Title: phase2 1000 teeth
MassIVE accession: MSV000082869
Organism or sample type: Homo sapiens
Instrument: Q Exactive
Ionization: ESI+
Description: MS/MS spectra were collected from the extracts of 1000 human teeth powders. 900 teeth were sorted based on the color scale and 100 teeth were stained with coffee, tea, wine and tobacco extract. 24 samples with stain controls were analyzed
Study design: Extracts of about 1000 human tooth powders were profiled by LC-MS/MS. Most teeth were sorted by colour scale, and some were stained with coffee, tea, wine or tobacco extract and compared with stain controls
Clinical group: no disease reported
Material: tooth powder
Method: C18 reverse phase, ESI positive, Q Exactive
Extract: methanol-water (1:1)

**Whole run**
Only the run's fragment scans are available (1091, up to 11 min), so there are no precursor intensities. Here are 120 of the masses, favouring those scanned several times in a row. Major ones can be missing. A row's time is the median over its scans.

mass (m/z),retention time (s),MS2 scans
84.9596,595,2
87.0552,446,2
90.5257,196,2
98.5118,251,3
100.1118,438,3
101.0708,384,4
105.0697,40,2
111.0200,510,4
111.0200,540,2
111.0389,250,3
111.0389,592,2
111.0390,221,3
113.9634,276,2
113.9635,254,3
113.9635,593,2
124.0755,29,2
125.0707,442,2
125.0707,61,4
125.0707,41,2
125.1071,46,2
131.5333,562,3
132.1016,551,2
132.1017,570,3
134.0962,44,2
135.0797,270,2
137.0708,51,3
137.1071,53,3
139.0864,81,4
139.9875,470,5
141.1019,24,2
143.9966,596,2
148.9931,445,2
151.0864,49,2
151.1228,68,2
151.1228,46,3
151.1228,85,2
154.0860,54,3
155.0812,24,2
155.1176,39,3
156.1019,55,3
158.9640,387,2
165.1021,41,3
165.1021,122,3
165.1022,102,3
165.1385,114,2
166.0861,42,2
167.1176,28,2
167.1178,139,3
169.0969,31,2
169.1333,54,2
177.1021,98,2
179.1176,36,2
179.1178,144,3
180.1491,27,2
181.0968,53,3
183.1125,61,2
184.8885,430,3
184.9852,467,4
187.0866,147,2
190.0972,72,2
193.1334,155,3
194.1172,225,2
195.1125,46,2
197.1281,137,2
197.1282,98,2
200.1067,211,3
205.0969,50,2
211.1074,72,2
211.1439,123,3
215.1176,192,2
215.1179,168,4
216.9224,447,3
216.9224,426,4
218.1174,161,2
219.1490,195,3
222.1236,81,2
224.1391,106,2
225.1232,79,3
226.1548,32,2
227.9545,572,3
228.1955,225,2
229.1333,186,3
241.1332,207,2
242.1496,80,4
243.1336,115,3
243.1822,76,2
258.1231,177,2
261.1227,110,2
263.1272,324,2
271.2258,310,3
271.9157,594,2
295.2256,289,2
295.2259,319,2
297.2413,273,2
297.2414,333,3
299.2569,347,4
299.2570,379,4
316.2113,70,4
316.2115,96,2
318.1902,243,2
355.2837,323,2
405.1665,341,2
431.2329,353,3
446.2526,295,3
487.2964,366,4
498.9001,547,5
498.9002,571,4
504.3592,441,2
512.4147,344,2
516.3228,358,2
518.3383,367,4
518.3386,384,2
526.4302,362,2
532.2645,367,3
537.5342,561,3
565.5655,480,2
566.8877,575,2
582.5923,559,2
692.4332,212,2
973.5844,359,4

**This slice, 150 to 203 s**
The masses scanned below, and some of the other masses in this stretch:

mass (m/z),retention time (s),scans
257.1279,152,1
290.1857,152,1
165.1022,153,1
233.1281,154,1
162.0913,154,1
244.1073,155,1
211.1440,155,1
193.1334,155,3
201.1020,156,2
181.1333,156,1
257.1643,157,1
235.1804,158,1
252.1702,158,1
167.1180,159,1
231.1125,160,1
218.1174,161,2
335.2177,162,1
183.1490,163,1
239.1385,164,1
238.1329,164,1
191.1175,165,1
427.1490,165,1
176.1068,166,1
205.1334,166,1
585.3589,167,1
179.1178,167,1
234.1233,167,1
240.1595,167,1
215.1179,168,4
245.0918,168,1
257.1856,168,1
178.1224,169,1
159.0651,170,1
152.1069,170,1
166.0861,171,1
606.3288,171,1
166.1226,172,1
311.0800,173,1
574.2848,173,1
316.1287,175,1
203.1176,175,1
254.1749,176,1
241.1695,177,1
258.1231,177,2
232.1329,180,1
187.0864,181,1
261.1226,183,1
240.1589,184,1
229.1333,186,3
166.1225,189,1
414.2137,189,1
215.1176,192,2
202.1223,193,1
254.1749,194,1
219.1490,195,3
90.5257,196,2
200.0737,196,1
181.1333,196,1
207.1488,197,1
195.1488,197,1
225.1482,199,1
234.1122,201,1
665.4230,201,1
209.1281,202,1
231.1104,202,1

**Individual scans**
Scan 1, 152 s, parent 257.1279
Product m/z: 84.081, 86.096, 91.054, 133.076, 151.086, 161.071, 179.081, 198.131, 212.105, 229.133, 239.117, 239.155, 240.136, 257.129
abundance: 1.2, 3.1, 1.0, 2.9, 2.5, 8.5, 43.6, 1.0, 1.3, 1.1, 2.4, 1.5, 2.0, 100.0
The ion is C15H17N2O2+. (p = 1.00).
Annotated peaks:
  m/z 257.129 C15H17N2O2+ precursor
  m/z 239.117 C15H15N2O+
  m/z 179.081 C9H11N2O2+
  m/z 161.071 C9H9N2O+
  m/z 151.086 C8H11N2O+
  m/z 133.076 C8H9N2+
  m/z 86.096 C5H12N+

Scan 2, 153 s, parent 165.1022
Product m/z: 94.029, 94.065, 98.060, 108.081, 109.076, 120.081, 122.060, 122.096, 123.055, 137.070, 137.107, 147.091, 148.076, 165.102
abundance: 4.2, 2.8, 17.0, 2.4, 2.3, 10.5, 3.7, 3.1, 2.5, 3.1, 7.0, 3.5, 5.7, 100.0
The ion is C9H13N2O+. (p = 0.99).
Annotated peaks:
  m/z 165.102 C9H13N2O+ precursor
  m/z 148.076 C9H10NO+
  m/z 147.091 C9H11N2+
  m/z 137.107 C8H13N2+
  m/z 137.070 C7H9N2O+
  m/z 123.055 C6H7N2O+
  m/z 122.096 C8H12N+
  m/z 122.060 C7H8NO+
  m/z 120.081 C8H10N+
  m/z 109.076 C6H9N2+
  m/z 108.081 C7H10N+
  m/z 98.060 C5H8NO+
  m/z 94.065 C6H8N+
  m/z 94.029 C5H4NO+

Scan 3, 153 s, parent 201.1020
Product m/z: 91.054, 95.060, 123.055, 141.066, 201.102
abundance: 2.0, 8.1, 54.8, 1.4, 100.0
Ion C12H13N2O+, likely [M+H]+ of C12H12N2O; structure open. (p = 0.98).
Chance of each structure for C12H12N2O [M+H]+:
  0.19 3-benzyl-5-methyl-1H-pyrazin-2-one, Cc1c[nH]c(=O)c(Cc2ccccc2)n1
  0.04 Cc1cnc(Cc2ccccc2)c(=O)[nH]1 (in silico)
  0.77 not listed
Annotated peaks:
  m/z 201.102 C12H13N2O+ precursor
  m/z 123.055 C6H7N2O+
  m/z 95.060 C5H7N2+

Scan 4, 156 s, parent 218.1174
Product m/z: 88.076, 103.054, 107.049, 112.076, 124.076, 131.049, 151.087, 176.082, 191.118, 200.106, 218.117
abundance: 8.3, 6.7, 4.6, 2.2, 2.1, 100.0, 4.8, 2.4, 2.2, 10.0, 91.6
The ion is C13H16NO2+. (p = 1.00).
Annotated peaks:
  m/z 218.117 C13H16NO2+ precursor
  m/z 200.106 C13H14NO+
  m/z 131.049 C9H7O+
  m/z 107.049 C7H7O+
  m/z 103.054 C8H7+
  m/z 88.076 C4H10NO+

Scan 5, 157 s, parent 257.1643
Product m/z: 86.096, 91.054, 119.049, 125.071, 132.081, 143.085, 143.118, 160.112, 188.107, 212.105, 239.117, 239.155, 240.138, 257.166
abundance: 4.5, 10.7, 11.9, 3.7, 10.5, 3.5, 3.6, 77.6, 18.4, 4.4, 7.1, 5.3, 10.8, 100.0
The ion is C16H21N2O+. (p = 0.99).
Annotated peaks:
  m/z 257.166 C16H21N2O+ precursor
  m/z 240.138 C16H18NO+
  m/z 239.155 C16H19N2+
  m/z 188.107 C12H14NO+
  m/z 160.112 C11H14N+
  m/z 143.118 C7H15N2O+
  m/z 143.085 C11H11+
  m/z 132.081 C9H10N+
  m/z 125.071 C6H9N2O+
  m/z 119.049 C8H7O+
  m/z 91.054 C7H7+
  m/z 86.096 C5H12N+

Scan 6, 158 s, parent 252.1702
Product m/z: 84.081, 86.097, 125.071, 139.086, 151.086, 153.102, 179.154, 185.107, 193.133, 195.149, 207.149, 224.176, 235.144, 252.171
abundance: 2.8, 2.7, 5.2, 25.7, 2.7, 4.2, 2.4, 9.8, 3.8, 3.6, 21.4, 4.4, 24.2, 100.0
Best ion formula, uncertain: C13H22N3O2+. (p = 0.63).
Annotated peaks:
  m/z 252.171 C13H22N3O2+ precursor
  m/z 235.144 C13H19N2O2+
  m/z 224.176 C12H22N3O+
  m/z 207.149 C12H19N2O+
  m/z 195.149 C11H19N2O+
  m/z 193.133 C11H17N2O+
  m/z 185.107 C12H13N2+
  m/z 179.154 C11H19N2+
  m/z 153.102 C8H13N2O+
  m/z 151.086 C8H11N2O+
  m/z 139.086 C7H11N2O+
  m/z 125.071 C6H9N2O+
  m/z 86.097 C5H12N+
  m/z 84.081 C5H10N+

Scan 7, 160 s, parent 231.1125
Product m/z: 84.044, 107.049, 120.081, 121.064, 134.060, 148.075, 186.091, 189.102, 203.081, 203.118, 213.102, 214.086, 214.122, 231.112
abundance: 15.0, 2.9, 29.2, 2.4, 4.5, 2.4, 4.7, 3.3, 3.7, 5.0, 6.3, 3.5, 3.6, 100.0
The ion is C13H15N2O2+. (p = 0.98).
Annotated peaks:
  m/z 231.112 C13H15N2O2+ precursor
  m/z 214.086 C13H12NO2+
  m/z 213.102 C13H13N2O+
  m/z 203.118 C12H15N2O+
  m/z 203.081 C11H11N2O2+
  m/z 189.102 C11H13N2O+
  m/z 186.091 C12H12NO+
  m/z 148.075 C9H10NO+
  m/z 134.060 C8H8NO+
  m/z 121.064 C8H9O+
  m/z 120.081 C8H10N+
  m/z 107.049 C7H7O+
  m/z 84.044 C4H6NO+

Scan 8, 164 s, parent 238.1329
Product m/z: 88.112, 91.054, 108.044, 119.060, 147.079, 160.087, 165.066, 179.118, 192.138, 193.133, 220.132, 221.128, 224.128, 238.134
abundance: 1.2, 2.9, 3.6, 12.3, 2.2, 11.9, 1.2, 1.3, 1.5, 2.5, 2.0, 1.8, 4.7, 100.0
Best ion formula, uncertain: C15H16N3+. (p = 0.63).
Annotated peaks:
  m/z 238.134 C15H16N3+ precursor
  m/z 160.087 C9H10N3+
  m/z 147.079 C8H9N3+•
  m/z 119.060 C7H7N2+
  m/z 91.054 C7H7+

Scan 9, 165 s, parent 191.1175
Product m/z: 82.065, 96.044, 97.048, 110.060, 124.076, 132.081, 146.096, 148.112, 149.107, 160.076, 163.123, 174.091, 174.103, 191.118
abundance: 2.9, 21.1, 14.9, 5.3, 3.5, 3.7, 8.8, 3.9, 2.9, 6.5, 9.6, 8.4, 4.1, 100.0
The ion is C11H15N2O+. (p = 0.98).
Annotated peaks:
  m/z 191.118 C11H15N2O+ precursor
  m/z 174.091 C11H12NO+
  m/z 163.123 C10H15N2+
  m/z 160.076 C10H10NO+
  m/z 149.107 C9H13N2+
  m/z 148.112 C10H14N+
  m/z 146.096 C10H12N+
  m/z 132.081 C9H10N+
  m/z 124.076 C7H10NO+
  m/z 110.060 C6H8NO+
  m/z 96.044 C5H6NO+
  m/z 82.065 C5H8N+

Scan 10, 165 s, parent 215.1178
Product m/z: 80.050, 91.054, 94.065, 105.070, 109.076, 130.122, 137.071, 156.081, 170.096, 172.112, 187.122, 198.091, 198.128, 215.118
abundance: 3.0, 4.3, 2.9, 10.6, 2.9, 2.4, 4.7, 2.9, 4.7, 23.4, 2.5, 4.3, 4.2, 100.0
The ion is C13H15N2O+. (p = 0.93).
Annotated peaks:
  m/z 215.118 C13H15N2O+ precursor
  m/z 198.091 C13H12NO+
  m/z 187.122 C12H15N2+
  m/z 172.112 C12H14N+
  m/z 170.096 C12H12N+
  m/z 156.081 C11H10N+
  m/z 137.071 C7H9N2O+
  m/z 109.076 C6H9N2+
  m/z 105.070 C8H9+
  m/z 94.065 C6H8N+
  m/z 91.054 C7H7+
  m/z 80.050 C5H6N+

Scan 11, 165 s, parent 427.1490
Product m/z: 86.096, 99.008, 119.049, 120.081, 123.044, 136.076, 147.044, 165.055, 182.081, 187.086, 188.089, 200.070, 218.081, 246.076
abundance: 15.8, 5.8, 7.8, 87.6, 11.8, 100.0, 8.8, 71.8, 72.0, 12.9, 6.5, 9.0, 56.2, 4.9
Ion C22H23N2O7+, likely [M+H]+ of C22H22N2O7; structure open. (p = 0.99). Class: Carboxylic acids and derivatives.
Chance of each structure for C22H22N2O7 [M+H]+:
  0.15 O=C(O)C=CC(=O)NC(Cc1ccccc1)C(=O)NC(Cc1ccc(O)cc1)C(=O)O (in silico)
  0.85 not listed
Annotated peaks:
  m/z 246.076 C13H12NO4+
  m/z 218.081 C12H12NO3+
  m/z 200.070 C12H10NO2+
  m/z 187.086 C11H11N2O+
  m/z 182.081 C9H12NO3+
  m/z 165.055 C9H9O3+
  m/z 147.044 C9H7O2+
  m/z 136.076 C8H10NO+
  m/z 123.044 C7H7O2+
  m/z 120.081 C8H10N+
  m/z 119.049 C8H7O+
  m/z 99.008 C4H3O3+
  m/z 86.096 C5H12N+

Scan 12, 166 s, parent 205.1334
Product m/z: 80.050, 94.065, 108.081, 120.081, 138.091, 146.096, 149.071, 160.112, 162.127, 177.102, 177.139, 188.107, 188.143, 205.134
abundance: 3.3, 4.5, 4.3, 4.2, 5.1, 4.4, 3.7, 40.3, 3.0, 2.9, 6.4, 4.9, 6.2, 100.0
The ion is C12H17N2O+. (p = 0.99).
Annotated peaks:
  m/z 205.134 C12H17N2O+ precursor
  m/z 188.107 C12H14NO+
  m/z 177.139 C11H17N2+
  m/z 177.102 C10H13N2O+
  m/z 162.127 C11H16N+
  m/z 160.112 C11H14N+
  m/z 149.071 C8H9N2O+
  m/z 146.096 C10H12N+
  m/z 138.091 C8H12NO+
  m/z 120.081 C8H10N+
  m/z 108.081 C7H10N+
  m/z 94.065 C6H8N+
  m/z 80.050 C5H6N+

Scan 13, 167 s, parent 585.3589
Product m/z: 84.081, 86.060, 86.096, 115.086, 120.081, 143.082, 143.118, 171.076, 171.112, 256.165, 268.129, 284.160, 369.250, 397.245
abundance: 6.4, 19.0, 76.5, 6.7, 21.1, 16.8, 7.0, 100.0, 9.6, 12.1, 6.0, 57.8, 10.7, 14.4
Ion C27H49N6O8+, likely [M+H]+ of C27H48N6O8; structure open. (p = 0.94).
Annotated peaks:
  m/z 397.245 C19H33N4O5+
  m/z 369.250 C18H33N4O4+
  m/z 284.160 C13H22N3O4+
  m/z 268.129 C12H18N3O4+
  m/z 256.165 C12H22N3O3+
  m/z 171.112 C8H15N2O2+
  m/z 171.076 C7H11N2O3+
  m/z 143.118 C7H15N2O+
  m/z 143.082 C6H11N2O2+
  m/z 120.081 C8H10N+
  m/z 115.086 C5H11N2O+
  m/z 86.096 C5H12N+
  m/z 86.060 C4H8NO+
  m/z 84.081 C5H10N+

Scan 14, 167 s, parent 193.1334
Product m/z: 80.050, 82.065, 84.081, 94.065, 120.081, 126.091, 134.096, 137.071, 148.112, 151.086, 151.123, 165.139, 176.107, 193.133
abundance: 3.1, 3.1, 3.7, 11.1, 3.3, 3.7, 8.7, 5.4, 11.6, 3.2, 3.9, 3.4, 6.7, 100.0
The ion is C11H17N2O+. (p = 0.97).
Annotated peaks:
  m/z 193.133 C11H17N2O+ precursor
  m/z 176.107 C11H14NO+
  m/z 165.139 C10H17N2+
  m/z 151.123 C9H15N2+
  m/z 151.086 C8H11N2O+
  m/z 148.112 C10H14N+
  m/z 137.071 C7H9N2O+
  m/z 134.096 C9H12N+
  m/z 126.091 C7H12NO+
  m/z 120.081 C8H10N+
  m/z 94.065 C6H8N+
  m/z 84.081 C5H10N+
  m/z 82.065 C5H8N+
  m/z 80.050 C5H6N+

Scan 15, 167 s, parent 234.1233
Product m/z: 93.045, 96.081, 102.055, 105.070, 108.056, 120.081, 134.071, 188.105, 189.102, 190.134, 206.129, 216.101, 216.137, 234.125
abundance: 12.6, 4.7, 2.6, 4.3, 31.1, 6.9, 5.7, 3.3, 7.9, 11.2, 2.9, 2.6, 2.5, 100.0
The ion is C12H16N3O2+. (p = 0.98).
Annotated peaks:
  m/z 234.125 C12H16N3O2+ precursor
  m/z 206.129 C11H16N3O+
  m/z 190.134 C11H16N3+
  m/z 189.102 C11H13N2O+
  m/z 134.071 C7H8N3+
  m/z 120.081 C8H10N+
  m/z 108.056 C5H6N3+
  m/z 105.070 C8H9+
  m/z 102.055 C4H8NO2+
  m/z 96.081 C6H10N+
  m/z 93.045 C5H5N2+

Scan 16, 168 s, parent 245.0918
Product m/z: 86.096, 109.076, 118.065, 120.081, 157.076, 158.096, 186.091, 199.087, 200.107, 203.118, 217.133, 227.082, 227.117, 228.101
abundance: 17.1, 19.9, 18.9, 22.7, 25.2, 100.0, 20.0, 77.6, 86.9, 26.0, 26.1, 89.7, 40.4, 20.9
The ion is C13H13N2O3+. (p = 0.97).
Annotated peaks:
  m/z 227.082 C13H11N2O2+
  m/z 199.087 C12H11N2O+
  m/z 186.091 C12H12NO+
  m/z 158.096 C11H12N+
  m/z 157.076 C10H9N2+
  m/z 120.081 C8H10N+
  m/z 118.065 C8H8N+
  m/z 109.076 C6H9N2+

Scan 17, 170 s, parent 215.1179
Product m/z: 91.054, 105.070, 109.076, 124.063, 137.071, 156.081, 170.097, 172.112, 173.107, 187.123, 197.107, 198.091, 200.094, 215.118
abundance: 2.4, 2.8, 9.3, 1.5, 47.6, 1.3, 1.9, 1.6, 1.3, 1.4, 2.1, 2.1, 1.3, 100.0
The ion is C13H15N2O+. (p = 1.00).
Annotated peaks:
  m/z 215.118 C13H15N2O+ precursor
  m/z 198.091 C13H12NO+
  m/z 197.107 C13H13N2+
  m/z 137.071 C7H9N2O+
  m/z 109.076 C6H9N2+
  m/z 105.070 C8H9+
  m/z 91.054 C7H7+

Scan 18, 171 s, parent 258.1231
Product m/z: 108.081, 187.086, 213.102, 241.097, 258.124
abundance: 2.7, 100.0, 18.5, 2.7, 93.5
Ion C14H16N3O2+, likely [M+H]+ of C14H15N3O2; structure open. (p = 0.78).
Annotated peaks:
  m/z 258.124 C14H16N3O2+ precursor
  m/z 213.102 C13H13N2O+
  m/z 187.086 C11H11N2O+

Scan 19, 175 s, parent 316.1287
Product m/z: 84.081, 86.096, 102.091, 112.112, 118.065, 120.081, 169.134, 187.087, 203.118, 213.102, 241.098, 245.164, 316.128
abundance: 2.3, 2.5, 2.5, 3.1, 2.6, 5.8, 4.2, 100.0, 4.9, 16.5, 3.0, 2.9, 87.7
Ion C16H18N3O4+, likely [M+H]+ of C16H17N3O4; structure open. (p = 0.83).
Annotated peaks:
  m/z 316.128 C16H18N3O4+ precursor
  m/z 213.102 C13H13N2O+
  m/z 203.118 C12H15N2O+
  m/z 187.087 C11H11N2O+
  m/z 120.081 C8H10N+

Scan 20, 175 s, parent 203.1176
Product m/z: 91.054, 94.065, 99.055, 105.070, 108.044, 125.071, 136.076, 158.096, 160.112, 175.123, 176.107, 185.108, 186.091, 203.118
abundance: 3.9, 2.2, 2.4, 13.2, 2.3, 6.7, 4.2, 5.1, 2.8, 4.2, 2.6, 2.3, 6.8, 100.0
The ion is C12H15N2O+. (p = 0.99).
Annotated peaks:
  m/z 203.118 C12H15N2O+ precursor
  m/z 186.091 C12H12NO+
  m/z 185.108 C12H13N2+
  m/z 176.107 C11H14NO+
  m/z 175.123 C11H15N2+
  m/z 160.112 C11H14N+
  m/z 158.096 C11H12N+
  m/z 136.076 C8H10NO+
  m/z 125.071 C6H9N2O+
  m/z 108.044 C6H6NO+
  m/z 105.070 C8H9+
  m/z 99.055 C4H7N2O+
  m/z 94.065 C6H8N+
  m/z 91.054 C7H7+

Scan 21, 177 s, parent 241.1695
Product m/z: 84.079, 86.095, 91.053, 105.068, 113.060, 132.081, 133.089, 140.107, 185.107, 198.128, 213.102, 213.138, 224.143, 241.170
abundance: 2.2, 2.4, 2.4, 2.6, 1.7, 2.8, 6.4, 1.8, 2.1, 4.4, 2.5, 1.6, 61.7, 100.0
The ion is C16H21N2+. (p = 0.99).
Annotated peaks:
  m/z 241.170 C16H21N2+ precursor
  m/z 224.143 C16H18N+
  m/z 198.128 C14H16N+
  m/z 132.081 C9H10N+

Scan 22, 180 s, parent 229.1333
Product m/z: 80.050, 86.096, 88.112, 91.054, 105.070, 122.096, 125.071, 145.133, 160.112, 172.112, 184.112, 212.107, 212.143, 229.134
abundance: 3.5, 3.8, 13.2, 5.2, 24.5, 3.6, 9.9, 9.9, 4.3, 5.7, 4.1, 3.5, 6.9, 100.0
The ion is C14H17N2O+. (p = 0.99).
Annotated peaks:
  m/z 229.134 C14H17N2O+ precursor
  m/z 212.107 C14H14NO+
  m/z 184.112 C13H14N+
  m/z 172.112 C12H14N+
  m/z 160.112 C11H14N+
  m/z 125.071 C6H9N2O+
  m/z 122.096 C8H12N+
  m/z 105.070 C8H9+
  m/z 91.054 C7H7+
  m/z 86.096 C5H12N+
  m/z 80.050 C5H6N+

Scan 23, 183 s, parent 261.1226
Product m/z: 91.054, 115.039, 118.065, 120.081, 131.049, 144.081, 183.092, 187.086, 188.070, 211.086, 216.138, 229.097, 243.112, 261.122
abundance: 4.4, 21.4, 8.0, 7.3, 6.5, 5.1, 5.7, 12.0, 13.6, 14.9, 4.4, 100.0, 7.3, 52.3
The ion is C14H17N2O3+. (p = 1.00).
Annotated peaks:
  m/z 261.122 C14H17N2O3+ precursor
  m/z 243.112 C14H15N2O2+
  m/z 229.097 C13H13N2O2+
  m/z 211.086 C13H11N2O+
  m/z 188.070 C11H10NO2+
  m/z 187.086 C11H11N2O+
  m/z 183.092 C12H11N2+
  m/z 144.081 C10H10N+
  m/z 131.049 C9H7O+
  m/z 120.081 C8H10N+
  m/z 118.065 C8H8N+
  m/z 115.039 C5H7O3+
  m/z 91.054 C7H7+

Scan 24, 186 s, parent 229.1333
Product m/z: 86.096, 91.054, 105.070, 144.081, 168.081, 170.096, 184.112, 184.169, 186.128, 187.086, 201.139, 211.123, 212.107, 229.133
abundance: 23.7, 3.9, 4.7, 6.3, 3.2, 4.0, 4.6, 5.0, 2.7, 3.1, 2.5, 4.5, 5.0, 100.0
The ion is C14H17N2O+. (p = 0.99).
Annotated peaks:
  m/z 229.133 C14H17N2O+ precursor
  m/z 212.107 C14H14NO+
  m/z 211.123 C14H15N2+
  m/z 201.139 C13H17N2+
  m/z 187.086 C11H11N2O+
  m/z 186.128 C13H16N+
  m/z 184.112 C13H14N+
  m/z 170.096 C12H12N+
  m/z 168.081 C12H10N+
  m/z 144.081 C10H10N+
  m/z 105.070 C8H9+
  m/z 91.054 C7H7+
  m/z 86.096 C5H12N+

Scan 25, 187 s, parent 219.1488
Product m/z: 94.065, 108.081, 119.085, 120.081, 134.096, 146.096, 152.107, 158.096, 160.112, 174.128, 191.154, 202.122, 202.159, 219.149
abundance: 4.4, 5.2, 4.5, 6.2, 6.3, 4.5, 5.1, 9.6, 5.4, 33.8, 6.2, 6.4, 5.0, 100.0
Ion C13H19N2O+, likely [M+H]+ of C13H18N2O; structure open. (p = 0.81).
Annotated peaks:
  m/z 219.149 C13H19N2O+ precursor
  m/z 202.122 C13H16NO+
  m/z 191.154 C12H19N2+
  m/z 174.128 C12H16N+
  m/z 160.112 C11H14N+
  m/z 158.096 C11H12N+
  m/z 152.107 C9H14NO+
  m/z 146.096 C10H12N+
  m/z 134.096 C9H12N+
  m/z 120.081 C8H10N+
  m/z 119.085 C9H11+
  m/z 108.081 C7H10N+
  m/z 94.065 C6H8N+

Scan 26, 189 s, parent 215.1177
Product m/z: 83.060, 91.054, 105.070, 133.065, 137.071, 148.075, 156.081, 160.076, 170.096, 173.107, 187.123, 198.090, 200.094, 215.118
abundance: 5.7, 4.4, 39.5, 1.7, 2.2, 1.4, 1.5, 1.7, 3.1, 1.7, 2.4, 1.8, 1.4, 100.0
Ion C13H15N2O+, likely [M+H]+ of C13H14N2O; structure open. (p = 0.85).
Annotated peaks:
  m/z 215.118 C13H15N2O+ precursor
  m/z 198.090 C13H12NO+
  m/z 187.123 C12H15N2+
  m/z 173.107 C11H13N2+
  m/z 170.096 C12H12N+
  m/z 160.076 C10H10NO+
  m/z 137.071 C7H9N2O+
  m/z 133.065 C9H9O+
  m/z 105.070 C8H9+
  m/z 91.054 C7H7+
  m/z 83.060 C4H7N2+

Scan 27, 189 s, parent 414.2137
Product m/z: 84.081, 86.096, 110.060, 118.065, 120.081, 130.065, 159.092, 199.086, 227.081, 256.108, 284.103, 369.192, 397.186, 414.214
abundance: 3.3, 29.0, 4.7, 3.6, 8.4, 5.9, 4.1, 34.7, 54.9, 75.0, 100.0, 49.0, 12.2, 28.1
The ion is C21H28N5O4+. (p = 0.99).
Annotated peaks:
  m/z 414.214 C21H28N5O4+ precursor
  m/z 397.186 C21H25N4O4+
  m/z 369.192 C20H25N4O3+
  m/z 284.103 C15H14N3O3+
  m/z 256.108 C14H14N3O2+
  m/z 227.081 C13H11N2O2+
  m/z 199.086 C12H11N2O+
  m/z 159.092 C10H11N2+
  m/z 130.065 C9H8N+
  m/z 120.081 C8H10N+
  m/z 110.060 C6H8NO+
  m/z 86.096 C5H12N+

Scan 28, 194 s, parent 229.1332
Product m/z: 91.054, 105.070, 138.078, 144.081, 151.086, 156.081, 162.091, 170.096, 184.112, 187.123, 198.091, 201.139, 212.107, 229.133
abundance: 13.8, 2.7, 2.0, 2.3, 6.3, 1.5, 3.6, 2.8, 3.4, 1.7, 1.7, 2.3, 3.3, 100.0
Ion C14H17N2O+, likely [M+H]+ of C14H16N2O; structure open. (p = 0.81).
Annotated peaks:
  m/z 229.133 C14H17N2O+ precursor
  m/z 212.107 C14H14NO+
  m/z 201.139 C13H17N2+
  m/z 198.091 C13H12NO+
  m/z 187.123 C12H15N2+
  m/z 184.112 C13H14N+
  m/z 170.096 C12H12N+
  m/z 162.091 C10H12NO+
  m/z 156.081 C11H10N+
  m/z 151.086 C8H11N2O+
  m/z 144.081 C10H10N+
  m/z 138.078 C7H10N2O+•
  m/z 105.070 C8H9+
  m/z 91.054 C7H7+

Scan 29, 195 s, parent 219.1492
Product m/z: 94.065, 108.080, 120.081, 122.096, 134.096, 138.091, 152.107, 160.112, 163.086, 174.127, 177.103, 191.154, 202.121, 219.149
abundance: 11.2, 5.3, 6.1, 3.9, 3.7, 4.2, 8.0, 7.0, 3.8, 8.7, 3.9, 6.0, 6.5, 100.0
Ion C13H19N2O+, likely [M+H]+ of C13H18N2O; structure open. (p = 0.79).
Annotated peaks:
  m/z 219.149 C13H19N2O+ precursor
  m/z 191.154 C12H19N2+
  m/z 177.103 C10H13N2O+
  m/z 174.127 C12H16N+
  m/z 163.086 C9H11N2O+
  m/z 160.112 C11H14N+
  m/z 152.107 C9H14NO+
  m/z 138.091 C8H12NO+
  m/z 134.096 C9H12N+
  m/z 122.096 C8H12N+
  m/z 120.081 C8H10N+
  m/z 108.080 C7H10N+
  m/z 94.065 C6H8N+

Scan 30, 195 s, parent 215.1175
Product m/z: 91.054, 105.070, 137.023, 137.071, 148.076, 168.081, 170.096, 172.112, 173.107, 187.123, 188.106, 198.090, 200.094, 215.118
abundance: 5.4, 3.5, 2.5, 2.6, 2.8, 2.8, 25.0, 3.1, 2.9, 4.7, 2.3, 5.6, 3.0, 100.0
Ion C13H15N2O+, likely [M+H]+ of C13H14N2O; structure open. (p = 0.80).
Annotated peaks:
  m/z 215.118 C13H15N2O+ precursor
  m/z 200.094 C12H12N2O+•
  m/z 198.090 C13H12NO+
  m/z 188.106 C12H14NO+
  m/z 187.123 C12H15N2+
  m/z 173.107 C11H13N2+
  m/z 172.112 C12H14N+
  m/z 170.096 C12H12N+
  m/z 168.081 C12H10N+
  m/z 148.076 C9H10NO+
  m/z 137.071 C7H9N2O+
  m/z 105.070 C8H9+
  m/z 91.054 C7H7+

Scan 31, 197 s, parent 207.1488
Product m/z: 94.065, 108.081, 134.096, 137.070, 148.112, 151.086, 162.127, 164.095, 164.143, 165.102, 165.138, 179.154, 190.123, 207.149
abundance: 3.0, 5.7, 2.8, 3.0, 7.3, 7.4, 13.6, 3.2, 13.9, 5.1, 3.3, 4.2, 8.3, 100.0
Ion C12H19N2O+, likely [M+H]+ of C12H18N2O; structure open. (p = 0.83).
Chance of each structure for C12H18N2O [M+H]+:
  0.19 CC12CCC(C3CC(=O)NN=C31)C2(C)C
  0.04 C=C1C(C)(C)CCC2=NNC(=O)CC12C
  0.77 not listed
Annotated peaks:
  m/z 207.149 C12H19N2O+ precursor
  m/z 190.123 C12H16NO+
  m/z 179.154 C11H19N2+
  m/z 165.138 C10H17N2+
  m/z 165.102 C9H13N2O+
  m/z 164.143 C11H18N+
  m/z 164.095 C9H12N2O+•
  m/z 162.127 C11H16N+
  m/z 151.086 C8H11N2O+
  m/z 148.112 C10H14N+
  m/z 137.070 C7H9N2O+
  m/z 134.096 C9H12N+
  m/z 108.081 C7H10N+
  m/z 94.065 C6H8N+

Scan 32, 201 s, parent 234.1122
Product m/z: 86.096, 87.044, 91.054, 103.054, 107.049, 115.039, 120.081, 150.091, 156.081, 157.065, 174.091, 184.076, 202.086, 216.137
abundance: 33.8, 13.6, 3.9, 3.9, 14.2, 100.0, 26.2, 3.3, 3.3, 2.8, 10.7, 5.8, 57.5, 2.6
The ion is C13H16NO3+. (p = 0.99).
Chance of each structure for C13H15NO3 [M+H]+:
  0.18 methyl 4-(2,3-dihydroindol-1-yl)-4-oxobutanoate, COC(=O)CCC(=O)N1CCc2ccccc21
  0.06 COC(=O)CCC(=O)NC=Cc1ccccc1 (in silico)
  0.76 not listed
Annotated peaks:
  m/z 202.086 C12H12NO2+
  m/z 184.076 C12H10NO+
  m/z 174.091 C11H12NO+
  m/z 120.081 C8H10N+
  m/z 115.039 C5H7O3+
  m/z 107.049 C7H7O+
  m/z 87.044 C4H7O2+
  m/z 86.096 C5H12N+

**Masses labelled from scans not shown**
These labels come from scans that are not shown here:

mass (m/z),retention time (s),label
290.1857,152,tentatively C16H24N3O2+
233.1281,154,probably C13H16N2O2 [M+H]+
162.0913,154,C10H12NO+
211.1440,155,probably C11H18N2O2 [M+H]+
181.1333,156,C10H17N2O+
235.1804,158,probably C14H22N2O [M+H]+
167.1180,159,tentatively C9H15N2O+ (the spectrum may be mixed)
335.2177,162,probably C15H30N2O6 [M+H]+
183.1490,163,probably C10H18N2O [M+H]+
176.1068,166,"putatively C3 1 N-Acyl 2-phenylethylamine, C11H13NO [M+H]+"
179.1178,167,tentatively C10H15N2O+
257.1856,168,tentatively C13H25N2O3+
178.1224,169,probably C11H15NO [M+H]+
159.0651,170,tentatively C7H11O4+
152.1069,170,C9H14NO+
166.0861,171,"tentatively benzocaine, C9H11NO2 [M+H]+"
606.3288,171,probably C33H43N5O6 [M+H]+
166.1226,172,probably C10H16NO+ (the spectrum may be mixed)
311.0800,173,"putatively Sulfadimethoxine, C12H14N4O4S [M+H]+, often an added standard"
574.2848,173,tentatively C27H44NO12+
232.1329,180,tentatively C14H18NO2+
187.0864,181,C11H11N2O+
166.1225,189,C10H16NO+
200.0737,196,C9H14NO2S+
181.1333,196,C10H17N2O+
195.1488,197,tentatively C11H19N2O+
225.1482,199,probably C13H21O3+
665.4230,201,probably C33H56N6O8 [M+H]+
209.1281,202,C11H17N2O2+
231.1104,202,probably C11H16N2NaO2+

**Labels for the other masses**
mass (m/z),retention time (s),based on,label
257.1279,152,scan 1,C15H17N2O2+
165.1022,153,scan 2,C9H13N2O+
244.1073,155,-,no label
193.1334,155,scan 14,C11H17N2O+
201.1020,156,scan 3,probably C12H12N2O [M+H]+
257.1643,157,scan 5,C16H21N2O+
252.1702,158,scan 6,tentatively C13H22N3O2+
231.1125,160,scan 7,C13H15N2O2+
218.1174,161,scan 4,C13H16NO2+
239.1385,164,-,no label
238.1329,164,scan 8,tentatively C15H16N3+
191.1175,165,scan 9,C11H15N2O+
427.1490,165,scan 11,probably C22H22N2O7 [M+H]+
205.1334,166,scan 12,C12H17N2O+
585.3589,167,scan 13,probably C27H48N6O8 [M+H]+
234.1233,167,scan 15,C12H16N3O2+
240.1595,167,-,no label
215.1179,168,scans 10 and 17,C13H15N2O+
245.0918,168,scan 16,C13H13N2O3+
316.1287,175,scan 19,probably C16H17N3O4 [M+H]+
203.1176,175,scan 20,C12H15N2O+
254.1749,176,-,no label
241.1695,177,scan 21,C16H21N2+
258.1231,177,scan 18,probably C14H15N3O2 [M+H]+
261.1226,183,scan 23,C14H17N2O3+
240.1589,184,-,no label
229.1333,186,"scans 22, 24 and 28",probably C14H16N2O [M+H]+
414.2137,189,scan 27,C21H28N5O4+
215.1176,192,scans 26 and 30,probably C13H14N2O [M+H]+
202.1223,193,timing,probably [M+H-NH3]+ of the molecule that gives 219.1490 (C13H18N2O)
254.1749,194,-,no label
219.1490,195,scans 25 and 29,probably C13H18N2O [M+H]+
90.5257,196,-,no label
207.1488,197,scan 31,probably C12H18N2O [M+H]+
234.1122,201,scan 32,C13H16NO3+

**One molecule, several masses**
- At 195 s, 2 masses probably come from one molecule, C13H18N2O: 219.1490 [M+H]+ and 202.1223 [M+H-NH3]+.